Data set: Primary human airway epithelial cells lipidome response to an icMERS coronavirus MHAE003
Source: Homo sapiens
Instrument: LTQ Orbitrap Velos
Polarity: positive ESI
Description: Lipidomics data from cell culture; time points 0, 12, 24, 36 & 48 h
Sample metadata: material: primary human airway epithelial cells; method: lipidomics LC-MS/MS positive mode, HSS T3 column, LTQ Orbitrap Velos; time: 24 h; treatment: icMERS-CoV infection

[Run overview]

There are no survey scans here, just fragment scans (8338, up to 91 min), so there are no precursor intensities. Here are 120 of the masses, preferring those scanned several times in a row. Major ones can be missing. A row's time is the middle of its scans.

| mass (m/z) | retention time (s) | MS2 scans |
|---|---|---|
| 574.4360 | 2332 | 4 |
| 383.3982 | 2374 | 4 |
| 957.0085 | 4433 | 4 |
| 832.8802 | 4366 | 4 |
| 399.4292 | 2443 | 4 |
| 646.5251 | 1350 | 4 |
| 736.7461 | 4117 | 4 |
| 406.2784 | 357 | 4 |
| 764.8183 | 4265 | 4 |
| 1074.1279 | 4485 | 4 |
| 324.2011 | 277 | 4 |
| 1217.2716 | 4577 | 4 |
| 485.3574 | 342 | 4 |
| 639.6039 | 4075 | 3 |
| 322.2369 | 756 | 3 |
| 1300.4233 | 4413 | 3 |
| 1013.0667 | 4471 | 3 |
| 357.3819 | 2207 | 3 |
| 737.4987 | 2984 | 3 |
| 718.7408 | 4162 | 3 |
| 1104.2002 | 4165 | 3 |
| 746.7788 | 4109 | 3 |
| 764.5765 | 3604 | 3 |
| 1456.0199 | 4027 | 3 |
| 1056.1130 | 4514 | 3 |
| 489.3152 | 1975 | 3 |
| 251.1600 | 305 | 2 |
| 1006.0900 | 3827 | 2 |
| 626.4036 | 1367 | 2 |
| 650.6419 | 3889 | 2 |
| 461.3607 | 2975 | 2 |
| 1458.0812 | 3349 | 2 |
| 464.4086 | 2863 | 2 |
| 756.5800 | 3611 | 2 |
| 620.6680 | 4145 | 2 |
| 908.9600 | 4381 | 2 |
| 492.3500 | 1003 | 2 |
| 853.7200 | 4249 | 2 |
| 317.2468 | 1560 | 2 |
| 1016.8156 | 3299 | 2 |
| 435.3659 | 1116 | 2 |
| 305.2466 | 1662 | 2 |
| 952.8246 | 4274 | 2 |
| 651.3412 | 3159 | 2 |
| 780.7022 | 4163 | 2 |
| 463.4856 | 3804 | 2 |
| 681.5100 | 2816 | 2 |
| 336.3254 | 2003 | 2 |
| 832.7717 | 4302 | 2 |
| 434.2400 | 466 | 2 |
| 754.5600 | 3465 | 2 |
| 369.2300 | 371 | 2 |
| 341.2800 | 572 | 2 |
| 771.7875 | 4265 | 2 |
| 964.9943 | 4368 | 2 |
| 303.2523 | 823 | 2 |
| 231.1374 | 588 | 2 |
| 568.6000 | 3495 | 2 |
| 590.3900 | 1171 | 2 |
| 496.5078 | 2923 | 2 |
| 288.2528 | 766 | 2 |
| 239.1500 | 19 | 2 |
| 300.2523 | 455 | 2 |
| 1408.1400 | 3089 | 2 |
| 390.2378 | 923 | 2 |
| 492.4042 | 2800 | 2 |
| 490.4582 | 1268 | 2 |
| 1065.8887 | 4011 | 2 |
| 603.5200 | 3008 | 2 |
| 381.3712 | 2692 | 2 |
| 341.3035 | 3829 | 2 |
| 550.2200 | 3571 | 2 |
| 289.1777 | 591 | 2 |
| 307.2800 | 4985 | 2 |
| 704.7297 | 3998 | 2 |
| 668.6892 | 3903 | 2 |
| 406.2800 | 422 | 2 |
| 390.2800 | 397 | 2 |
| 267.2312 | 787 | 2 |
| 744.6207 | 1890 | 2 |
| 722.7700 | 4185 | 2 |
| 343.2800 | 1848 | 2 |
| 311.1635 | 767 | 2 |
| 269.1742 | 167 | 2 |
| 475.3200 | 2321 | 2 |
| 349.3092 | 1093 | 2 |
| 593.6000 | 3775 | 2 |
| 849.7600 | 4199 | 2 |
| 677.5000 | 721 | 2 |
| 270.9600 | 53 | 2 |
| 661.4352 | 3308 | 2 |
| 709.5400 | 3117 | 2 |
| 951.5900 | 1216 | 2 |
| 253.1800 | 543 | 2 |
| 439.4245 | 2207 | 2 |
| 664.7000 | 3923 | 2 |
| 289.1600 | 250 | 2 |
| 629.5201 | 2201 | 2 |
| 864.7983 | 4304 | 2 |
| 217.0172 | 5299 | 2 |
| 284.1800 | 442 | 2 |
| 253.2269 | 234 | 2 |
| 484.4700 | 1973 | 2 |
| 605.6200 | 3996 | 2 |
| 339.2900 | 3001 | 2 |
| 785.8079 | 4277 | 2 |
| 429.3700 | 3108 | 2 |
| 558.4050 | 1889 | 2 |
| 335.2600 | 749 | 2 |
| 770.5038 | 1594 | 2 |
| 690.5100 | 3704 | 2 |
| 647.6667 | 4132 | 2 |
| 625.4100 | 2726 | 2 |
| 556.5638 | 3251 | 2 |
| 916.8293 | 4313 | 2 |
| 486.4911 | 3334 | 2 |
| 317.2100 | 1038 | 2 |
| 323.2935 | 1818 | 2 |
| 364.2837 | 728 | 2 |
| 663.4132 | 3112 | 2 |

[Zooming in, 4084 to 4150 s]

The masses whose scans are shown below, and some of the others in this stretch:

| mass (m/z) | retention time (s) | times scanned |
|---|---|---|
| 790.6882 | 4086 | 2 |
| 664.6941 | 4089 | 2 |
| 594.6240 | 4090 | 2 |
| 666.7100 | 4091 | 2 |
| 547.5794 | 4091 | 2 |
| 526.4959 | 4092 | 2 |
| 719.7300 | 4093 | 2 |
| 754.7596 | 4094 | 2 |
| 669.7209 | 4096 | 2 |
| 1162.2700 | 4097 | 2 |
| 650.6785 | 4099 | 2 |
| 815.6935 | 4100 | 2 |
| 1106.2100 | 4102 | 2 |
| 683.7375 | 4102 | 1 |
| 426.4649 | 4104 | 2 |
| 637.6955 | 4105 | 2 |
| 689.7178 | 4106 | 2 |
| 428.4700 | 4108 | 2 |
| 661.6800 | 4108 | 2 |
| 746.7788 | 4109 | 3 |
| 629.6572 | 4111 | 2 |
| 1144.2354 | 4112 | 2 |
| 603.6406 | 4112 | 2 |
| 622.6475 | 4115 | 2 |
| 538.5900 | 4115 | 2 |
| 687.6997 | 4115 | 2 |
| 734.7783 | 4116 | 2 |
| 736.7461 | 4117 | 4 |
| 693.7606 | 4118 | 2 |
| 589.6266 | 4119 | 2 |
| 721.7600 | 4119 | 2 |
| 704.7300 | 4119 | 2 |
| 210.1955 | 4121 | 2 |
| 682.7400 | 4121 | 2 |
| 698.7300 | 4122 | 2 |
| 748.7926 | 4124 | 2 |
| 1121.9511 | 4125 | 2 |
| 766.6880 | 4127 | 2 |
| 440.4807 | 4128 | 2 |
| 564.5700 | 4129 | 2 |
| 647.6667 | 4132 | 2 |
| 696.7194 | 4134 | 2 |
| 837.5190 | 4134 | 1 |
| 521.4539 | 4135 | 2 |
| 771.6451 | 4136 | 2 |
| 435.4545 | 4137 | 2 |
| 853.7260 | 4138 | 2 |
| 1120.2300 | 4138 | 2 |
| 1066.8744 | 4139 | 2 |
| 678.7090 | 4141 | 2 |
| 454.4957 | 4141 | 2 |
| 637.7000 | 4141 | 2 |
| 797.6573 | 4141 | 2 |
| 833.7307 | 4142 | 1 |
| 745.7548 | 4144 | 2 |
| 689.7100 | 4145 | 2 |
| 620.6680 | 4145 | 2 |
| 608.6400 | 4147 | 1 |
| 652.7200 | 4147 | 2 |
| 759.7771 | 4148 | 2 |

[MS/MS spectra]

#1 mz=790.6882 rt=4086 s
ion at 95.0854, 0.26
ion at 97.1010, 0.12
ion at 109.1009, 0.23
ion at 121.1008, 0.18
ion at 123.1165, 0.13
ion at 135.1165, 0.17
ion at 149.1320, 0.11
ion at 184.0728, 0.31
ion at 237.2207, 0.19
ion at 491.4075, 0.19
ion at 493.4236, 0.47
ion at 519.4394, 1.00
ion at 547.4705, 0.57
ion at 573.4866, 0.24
[M+NH4]+ of TG 46:3, C49H88O6 (rule-based lipid annotation).
Peak assignments: 573.4866 C37H65O4+ | 547.4705 C35H63O4+ | 519.4394 C33H59O4+ | 493.4236 C31H57O4+ | 491.4075 C31H55O4+ | 237.2207 C16H29O+ | 149.1320 C11H17+ | 135.1165 C10H15+ | 123.1165 C9H15+ | 121.1008 C9H13+ | 109.1009 C8H13+ | 97.1010 C7H13+ | 95.0854 C7H11+

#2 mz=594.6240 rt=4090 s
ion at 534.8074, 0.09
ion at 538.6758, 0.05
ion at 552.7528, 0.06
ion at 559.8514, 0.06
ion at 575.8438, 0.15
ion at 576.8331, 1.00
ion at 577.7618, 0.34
Reads as inorganic or metal-containing ion. (p = 0.80)

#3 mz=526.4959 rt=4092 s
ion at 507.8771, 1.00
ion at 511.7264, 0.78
Reads as inorganic or metal-containing ion. A better scan would help confirm this. (p = 0.52)

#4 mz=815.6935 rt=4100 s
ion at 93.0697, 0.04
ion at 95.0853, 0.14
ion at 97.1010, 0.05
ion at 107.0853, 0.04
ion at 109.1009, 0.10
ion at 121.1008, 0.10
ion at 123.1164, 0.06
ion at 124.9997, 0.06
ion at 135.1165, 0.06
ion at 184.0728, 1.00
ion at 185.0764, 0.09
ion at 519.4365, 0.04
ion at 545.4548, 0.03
sphingomyelin; SM 42:1;O2; C47H95N2O6P; [M+H]+. Only the total of carbons and double bonds is known.
Peak assignments: 184.0728 C5H15NO4P+ | 135.1165 C10H15+ | 124.9997 C2H6O4P+ | 123.1164 C9H15+ | 121.1008 C9H13+ | 109.1009 C8H13+ | 97.1010 C7H13+ | 95.0853 C7H11+

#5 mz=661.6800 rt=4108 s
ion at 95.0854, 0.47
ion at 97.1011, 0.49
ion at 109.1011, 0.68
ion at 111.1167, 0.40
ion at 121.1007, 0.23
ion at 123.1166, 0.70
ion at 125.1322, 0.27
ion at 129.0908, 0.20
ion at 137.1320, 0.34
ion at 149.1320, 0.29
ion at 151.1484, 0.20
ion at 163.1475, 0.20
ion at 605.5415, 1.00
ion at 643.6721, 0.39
Precursor loses H2O to 643.6721. Fragments with one fitting formula: 163.1475 C12H19+, 151.1484 C11H19+, 149.1320 C11H17+, 137.1320 C10H17+, 125.1322 C9H17+, 123.1166 C9H15+, 121.1007 C9H13+, 111.1167 C8H15+, 109.1011 C8H13+, 97.1011 C7H13+, 95.0854 C7H11+.

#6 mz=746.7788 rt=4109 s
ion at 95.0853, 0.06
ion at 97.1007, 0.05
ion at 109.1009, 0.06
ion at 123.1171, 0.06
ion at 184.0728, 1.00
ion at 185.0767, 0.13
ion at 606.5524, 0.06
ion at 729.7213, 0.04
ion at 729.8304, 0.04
Fragments with one fitting formula: 123.1171 C9H15+, 109.1009 C8H13+, 97.1007 C7H13+, 95.0853 C7H11+.

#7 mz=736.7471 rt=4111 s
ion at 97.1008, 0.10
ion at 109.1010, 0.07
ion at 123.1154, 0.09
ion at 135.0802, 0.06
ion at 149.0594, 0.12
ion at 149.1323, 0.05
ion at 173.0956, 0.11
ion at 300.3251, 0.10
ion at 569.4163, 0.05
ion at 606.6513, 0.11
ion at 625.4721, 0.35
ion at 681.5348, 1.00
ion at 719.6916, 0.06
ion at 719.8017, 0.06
Fragments with one fitting formula: 149.1323 C11H17+, 109.1010 C8H13+, 97.1008 C7H13+.

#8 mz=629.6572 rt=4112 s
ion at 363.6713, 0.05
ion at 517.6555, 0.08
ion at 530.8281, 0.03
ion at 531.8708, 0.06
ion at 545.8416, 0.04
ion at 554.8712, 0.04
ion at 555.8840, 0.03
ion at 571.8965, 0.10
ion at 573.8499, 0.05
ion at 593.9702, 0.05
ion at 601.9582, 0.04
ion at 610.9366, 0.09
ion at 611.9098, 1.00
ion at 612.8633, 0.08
Ion formula probably C44H85O+. A better scan would help confirm this.

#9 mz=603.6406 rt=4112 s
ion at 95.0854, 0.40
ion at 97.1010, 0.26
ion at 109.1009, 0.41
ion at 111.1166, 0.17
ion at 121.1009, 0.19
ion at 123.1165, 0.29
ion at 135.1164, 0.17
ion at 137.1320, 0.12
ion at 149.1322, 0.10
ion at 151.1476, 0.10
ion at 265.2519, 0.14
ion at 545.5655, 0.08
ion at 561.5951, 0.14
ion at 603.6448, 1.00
Precursor loses C3H6 to 561.5951. Tentative formulas, best first: C42H83O+, score 0.73. If right, neutral C42H82O, [M+H]+. If C42H83O+: peaks explained: 561.5951 C39H77O+, 545.5655 C38H73O+, 265.2519 C18H33O+, 151.1476 C11H19+, 149.1322 C11H17+, 137.1320 C10H17+, 135.1164 C10H15+, 123.1165 C9H15+, 121.1009 C9H13+, 111.1166 C8H15+, 109.1009 C8H13+, 97.1010 C7H13+, 95.0854 C7H11+.

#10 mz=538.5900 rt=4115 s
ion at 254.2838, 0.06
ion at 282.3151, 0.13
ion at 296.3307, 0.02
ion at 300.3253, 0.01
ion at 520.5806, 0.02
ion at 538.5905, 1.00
Ion formula C36H76NO+; adduct and structure open. (p = 0.98).
Peak assignments: 538.5905 C36H76NO+ precursor | 520.5806 C36H74N+ (H2O lost) | 300.3253 C19H42NO+ | 296.3307 C20H42N+ | 282.3151 C19H40N+ | 254.2838 C17H36N+
Structure candidates for C36H75NO [M+H]+, most likely first: 18-(octadecylamino)octadecan-7-ol, CCCCCCCCCCCCCCCCCCNCCCCCCCCCCCC(O)CCCCCC, p=0.26 | N,N-dioctadecylhydroxylamine, CCCCCCCCCCCCCCCCCCN(O)CCCCCCCCCCCCCCCCCC, p=0.09 | 1-(octadecylamino)octadecan-2-ol, CCCCCCCCCCCCCCCCCCNCC(O)CCCCCCCCCCCCCCCC, p=0.06 | other, p=0.59

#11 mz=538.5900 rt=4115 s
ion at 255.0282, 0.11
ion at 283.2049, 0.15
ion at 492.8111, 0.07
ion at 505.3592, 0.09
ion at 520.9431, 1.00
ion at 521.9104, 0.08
Ion formula probably C36H76NO+.

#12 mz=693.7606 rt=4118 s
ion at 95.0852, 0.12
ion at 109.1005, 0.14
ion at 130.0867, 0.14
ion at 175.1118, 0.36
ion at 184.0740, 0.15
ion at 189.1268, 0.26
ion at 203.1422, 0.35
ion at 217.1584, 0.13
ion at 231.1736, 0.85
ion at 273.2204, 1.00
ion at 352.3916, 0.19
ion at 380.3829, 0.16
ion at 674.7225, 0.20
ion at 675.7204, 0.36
Fragments with one fitting formula: 130.0867 C6H12NO2+, 109.1005 C8H13+, 95.0852 C7H11+.

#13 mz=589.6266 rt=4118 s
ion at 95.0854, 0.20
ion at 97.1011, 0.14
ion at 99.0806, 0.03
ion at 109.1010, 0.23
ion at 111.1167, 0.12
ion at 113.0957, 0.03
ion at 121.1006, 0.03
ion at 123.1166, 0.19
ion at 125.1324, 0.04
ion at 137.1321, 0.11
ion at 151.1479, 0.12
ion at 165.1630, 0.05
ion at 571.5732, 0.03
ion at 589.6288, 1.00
Ion formula probably C41H81O+. (p = 0.52).
Peak assignments: 589.6288 C41H81O+ precursor | 165.1630 C12H21+ | 151.1479 C11H19+ | 137.1321 C10H17+ | 125.1324 C9H17+ | 123.1166 C9H15+ | 121.1006 C9H13+ | 113.0957 C7H13O+ | 111.1167 C8H15+ | 109.1010 C8H13+ | 99.0806 C6H11O+ | 97.1011 C7H13+ | 95.0854 C7H11+

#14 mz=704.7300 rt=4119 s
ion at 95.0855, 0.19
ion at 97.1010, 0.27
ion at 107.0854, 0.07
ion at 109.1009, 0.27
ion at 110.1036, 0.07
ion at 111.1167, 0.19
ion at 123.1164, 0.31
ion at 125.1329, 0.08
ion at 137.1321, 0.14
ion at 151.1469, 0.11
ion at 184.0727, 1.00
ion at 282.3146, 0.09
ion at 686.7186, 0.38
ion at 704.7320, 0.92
Precursor loses H2O to 686.7186. Fragments with one fitting formula: 137.1321 C10H17+, 125.1329 C9H17+, 123.1164 C9H15+, 111.1167 C8H15+, 109.1009 C8H13+, 107.0854 C8H11+, 97.1010 C7H13+, 95.0855 C7H11+.

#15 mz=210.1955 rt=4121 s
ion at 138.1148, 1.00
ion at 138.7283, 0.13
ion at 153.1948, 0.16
Ion formula probably C12H24N3+. (p = 0.52)

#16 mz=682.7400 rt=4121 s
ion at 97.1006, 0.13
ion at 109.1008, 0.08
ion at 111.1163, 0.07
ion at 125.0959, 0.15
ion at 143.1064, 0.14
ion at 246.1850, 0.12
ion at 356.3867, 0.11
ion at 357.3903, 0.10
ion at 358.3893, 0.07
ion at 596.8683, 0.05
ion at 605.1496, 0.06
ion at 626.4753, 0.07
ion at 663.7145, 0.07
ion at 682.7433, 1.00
Reads as inorganic or metal-containing ion. A better scan would help confirm this. (p = 0.60)

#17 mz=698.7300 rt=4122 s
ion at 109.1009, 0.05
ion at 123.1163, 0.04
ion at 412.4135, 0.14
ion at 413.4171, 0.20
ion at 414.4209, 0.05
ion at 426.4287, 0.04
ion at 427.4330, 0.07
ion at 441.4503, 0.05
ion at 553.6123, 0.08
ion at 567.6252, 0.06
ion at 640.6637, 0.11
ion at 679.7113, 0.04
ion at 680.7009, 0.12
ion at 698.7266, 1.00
Fragments with one fitting formula: 123.1163 C9H15+, 109.1009 C8H13+.

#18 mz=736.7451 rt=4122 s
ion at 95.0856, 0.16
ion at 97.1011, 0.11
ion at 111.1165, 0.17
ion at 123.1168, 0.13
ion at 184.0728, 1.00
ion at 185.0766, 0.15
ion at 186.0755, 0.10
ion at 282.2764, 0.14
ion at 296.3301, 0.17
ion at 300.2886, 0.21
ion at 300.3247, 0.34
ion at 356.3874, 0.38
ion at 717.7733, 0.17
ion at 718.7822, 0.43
Fragments with one fitting formula: 123.1168 C9H15+, 111.1165 C8H15+, 97.1011 C7H13+, 95.0856 C7H11+.

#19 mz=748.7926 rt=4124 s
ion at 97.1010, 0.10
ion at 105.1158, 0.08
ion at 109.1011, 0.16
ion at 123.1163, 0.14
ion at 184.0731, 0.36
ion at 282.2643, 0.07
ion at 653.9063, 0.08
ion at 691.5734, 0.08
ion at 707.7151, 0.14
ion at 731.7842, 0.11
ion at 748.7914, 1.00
Fragments with one fitting formula: 123.1163 C9H15+, 109.1011 C8H13+, 97.1010 C7H13+.

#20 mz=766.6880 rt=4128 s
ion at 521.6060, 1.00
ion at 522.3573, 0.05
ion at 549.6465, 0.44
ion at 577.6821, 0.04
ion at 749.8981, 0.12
Ion formula C47H92NO6+; adduct and structure open. A better scan would help confirm this.

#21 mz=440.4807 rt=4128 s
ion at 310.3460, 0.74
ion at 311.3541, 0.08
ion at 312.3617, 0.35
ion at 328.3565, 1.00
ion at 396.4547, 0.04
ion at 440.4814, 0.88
Ion formula C29H62NO+; adduct and structure open. (p = 1.00).
Peak assignments: 440.4814 C29H62NO+ precursor | 396.4547 C27H58N+ (C2H4O lost) | 328.3565 C21H46NO+ (C8H16 lost) | 312.3617 C21H46N+ (C8H16O lost) | 310.3460 C21H44N+ (C8H18O lost)

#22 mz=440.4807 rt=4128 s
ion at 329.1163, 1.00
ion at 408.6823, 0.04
Ion formula probably C29H62NO+.

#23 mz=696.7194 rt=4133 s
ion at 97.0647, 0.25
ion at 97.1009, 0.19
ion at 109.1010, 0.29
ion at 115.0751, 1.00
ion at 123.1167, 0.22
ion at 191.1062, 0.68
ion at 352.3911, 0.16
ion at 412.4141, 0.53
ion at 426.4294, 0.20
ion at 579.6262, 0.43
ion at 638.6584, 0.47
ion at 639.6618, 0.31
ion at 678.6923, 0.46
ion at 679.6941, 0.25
Precursor loses NH3 to 679.6941. Tentative formulas, best first: C45H94NO3+, score 0.80. If C45H94NO3+: assigned product ions: 679.6941 C45H91O3+, 639.6618 C42H87O3+, 426.4294 C27H56NO2+, 412.4141 C26H54NO2+, 352.3911 C24H50N+, 123.1167 C9H15+, 115.0751 C6H11O2+, 109.1010 C8H13+, 97.1009 C7H13+, 97.0647 C6H9O+.

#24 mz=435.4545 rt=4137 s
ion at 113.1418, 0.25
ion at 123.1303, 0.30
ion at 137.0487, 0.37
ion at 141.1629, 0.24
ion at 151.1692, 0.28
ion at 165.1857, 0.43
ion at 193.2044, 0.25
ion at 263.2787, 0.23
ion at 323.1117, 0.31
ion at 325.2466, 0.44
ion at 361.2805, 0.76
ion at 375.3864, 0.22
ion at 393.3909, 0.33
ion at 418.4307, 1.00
Ion formula C30H59O+; adduct and structure open. A better scan would help confirm this. Much of the strong signal is not assigned to this ion.

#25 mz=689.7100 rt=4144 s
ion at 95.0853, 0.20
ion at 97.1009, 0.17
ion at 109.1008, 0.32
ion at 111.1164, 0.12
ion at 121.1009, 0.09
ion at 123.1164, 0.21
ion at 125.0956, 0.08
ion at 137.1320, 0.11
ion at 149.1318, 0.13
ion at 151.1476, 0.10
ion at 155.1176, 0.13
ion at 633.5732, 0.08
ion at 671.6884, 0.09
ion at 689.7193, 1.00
Fragments with one fitting formula: 151.1476 C11H19+, 149.1318 C11H17+, 137.1320 C10H17+, 123.1164 C9H15+, 121.1009 C9H13+, 111.1164 C8H15+, 109.1008 C8H13+, 97.1009 C7H13+, 95.0853 C7H11+.

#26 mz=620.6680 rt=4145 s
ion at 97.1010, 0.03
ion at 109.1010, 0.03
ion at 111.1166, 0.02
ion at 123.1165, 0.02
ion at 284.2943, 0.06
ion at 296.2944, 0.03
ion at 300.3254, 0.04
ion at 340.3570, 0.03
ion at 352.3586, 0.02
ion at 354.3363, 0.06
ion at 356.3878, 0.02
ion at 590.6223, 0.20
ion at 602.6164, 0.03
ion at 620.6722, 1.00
Likely formula C42H85NO ([M+H]+, ion C42H86NO+). (p = 0.96).
Peak assignments: 620.6722 C42H86NO+ precursor | 590.6223 C40H80NO+ (C2H6 lost) | 356.3878 C23H50NO+ | 352.3586 C23H46NO+ | 340.3570 C22H46NO+ | 300.3254 C19H42NO+ | 296.2944 C19H38NO+ | 284.2943 C18H38NO+ | 123.1165 C9H15+ | 111.1166 C8H15+ | 109.1010 C8H13+ | 97.1010 C7H13+
Structure candidates for C42H85NO [M+H]+, most likely first: dotetracontanamide, CCCCCCCCCCCCCCCCCCCCCCCCCCCCCCCCCCCCCCCCCC(N)=O, p=0.18 | N-tetracosyloctadecanamide, CCCCCCCCCCCCCCCCCCCCCCCCNC(=O)CCCCCCCCCCCCCCCCC, p=0.04 | N-icosyldocosanamide, CCCCCCCCCCCCCCCCCCCCCC(=O)NCCCCCCCCCCCCCCCCCCCC, p=0.03 | other, p=0.75

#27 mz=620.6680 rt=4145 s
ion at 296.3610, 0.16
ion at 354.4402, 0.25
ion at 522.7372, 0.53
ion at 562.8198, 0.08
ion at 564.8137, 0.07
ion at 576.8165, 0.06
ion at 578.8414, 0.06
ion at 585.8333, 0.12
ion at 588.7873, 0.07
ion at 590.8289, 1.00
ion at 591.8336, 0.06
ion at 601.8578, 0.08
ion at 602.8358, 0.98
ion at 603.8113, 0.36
Ion formula C42H86NO+; adduct and structure open. A better scan would help confirm this.

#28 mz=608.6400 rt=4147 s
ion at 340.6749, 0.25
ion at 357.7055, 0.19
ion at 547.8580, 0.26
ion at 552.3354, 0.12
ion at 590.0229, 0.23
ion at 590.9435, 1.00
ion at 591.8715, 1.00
Reads as inorganic or metal-containing ion. A better scan would help confirm this. (p = 0.70)

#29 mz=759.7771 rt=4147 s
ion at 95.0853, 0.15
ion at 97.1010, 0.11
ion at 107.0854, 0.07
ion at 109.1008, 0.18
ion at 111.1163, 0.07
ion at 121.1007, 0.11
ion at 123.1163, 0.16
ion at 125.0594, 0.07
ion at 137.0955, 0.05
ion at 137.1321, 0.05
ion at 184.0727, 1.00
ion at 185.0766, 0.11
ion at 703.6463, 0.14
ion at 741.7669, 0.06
Fragments with one fitting formula: 123.1163 C9H15+, 121.1007 C9H13+, 111.1163 C8H15+, 109.1008 C8H13+, 107.0854 C8H11+, 97.1010 C7H13+, 95.0853 C7H11+.

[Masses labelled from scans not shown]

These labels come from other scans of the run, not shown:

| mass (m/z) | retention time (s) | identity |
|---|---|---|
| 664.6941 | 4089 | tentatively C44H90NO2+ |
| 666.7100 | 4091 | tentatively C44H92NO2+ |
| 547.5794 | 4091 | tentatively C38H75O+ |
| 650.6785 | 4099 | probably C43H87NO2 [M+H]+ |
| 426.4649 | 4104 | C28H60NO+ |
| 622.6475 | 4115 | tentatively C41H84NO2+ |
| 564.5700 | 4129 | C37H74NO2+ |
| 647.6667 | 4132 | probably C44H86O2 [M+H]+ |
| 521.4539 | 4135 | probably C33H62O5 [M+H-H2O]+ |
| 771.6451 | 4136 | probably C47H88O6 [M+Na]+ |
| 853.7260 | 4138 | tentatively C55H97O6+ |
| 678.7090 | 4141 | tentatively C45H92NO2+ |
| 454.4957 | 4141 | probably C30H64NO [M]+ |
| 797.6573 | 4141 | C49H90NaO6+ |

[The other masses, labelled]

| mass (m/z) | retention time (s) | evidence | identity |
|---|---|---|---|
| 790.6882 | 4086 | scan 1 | TG 46:3, C49H88O6 [M+NH4]+ |
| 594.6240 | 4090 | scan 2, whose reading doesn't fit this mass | no label |
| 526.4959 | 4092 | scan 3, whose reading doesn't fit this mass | no label |
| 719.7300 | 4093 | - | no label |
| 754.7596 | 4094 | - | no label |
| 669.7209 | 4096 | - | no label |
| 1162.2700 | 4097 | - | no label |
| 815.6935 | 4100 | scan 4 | SM 42:1;O2, C47H95N2O6P [M+H]+ |
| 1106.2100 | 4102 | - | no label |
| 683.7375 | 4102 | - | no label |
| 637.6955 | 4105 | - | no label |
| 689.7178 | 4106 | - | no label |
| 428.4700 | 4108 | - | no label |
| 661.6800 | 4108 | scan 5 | no label |
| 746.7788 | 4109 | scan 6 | no label |
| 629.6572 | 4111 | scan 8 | tentatively C44H85O+ |
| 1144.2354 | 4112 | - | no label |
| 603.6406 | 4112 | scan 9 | no label |
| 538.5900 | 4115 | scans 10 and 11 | C36H76NO+ |
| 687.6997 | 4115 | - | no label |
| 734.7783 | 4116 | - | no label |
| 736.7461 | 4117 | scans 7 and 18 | no label |
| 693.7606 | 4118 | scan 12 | no label |
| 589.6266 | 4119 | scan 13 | tentatively C41H81O+ |
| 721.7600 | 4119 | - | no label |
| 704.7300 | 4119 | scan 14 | no label |
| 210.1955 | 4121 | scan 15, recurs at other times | tentatively C12H24N3+ (perhaps background, or a peak's tail) |
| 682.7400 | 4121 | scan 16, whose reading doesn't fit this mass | no label |
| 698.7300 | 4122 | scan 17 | no label |
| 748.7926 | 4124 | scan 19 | no label |
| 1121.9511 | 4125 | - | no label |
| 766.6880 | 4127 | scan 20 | probably C47H92NO6+ |
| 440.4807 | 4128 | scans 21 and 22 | C29H62NO+ |
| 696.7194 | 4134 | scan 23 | no label |
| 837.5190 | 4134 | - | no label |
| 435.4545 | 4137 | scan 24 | probably C30H59O+ (the spectrum may be mixed) |
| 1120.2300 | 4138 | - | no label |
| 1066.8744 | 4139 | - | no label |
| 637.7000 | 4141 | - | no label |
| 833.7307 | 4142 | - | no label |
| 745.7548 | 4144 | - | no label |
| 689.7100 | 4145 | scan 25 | no label |
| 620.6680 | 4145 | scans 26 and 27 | probably C42H85NO [M+H]+ |
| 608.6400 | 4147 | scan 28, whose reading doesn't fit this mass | no label |
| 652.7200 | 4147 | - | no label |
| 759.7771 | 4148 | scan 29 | no label |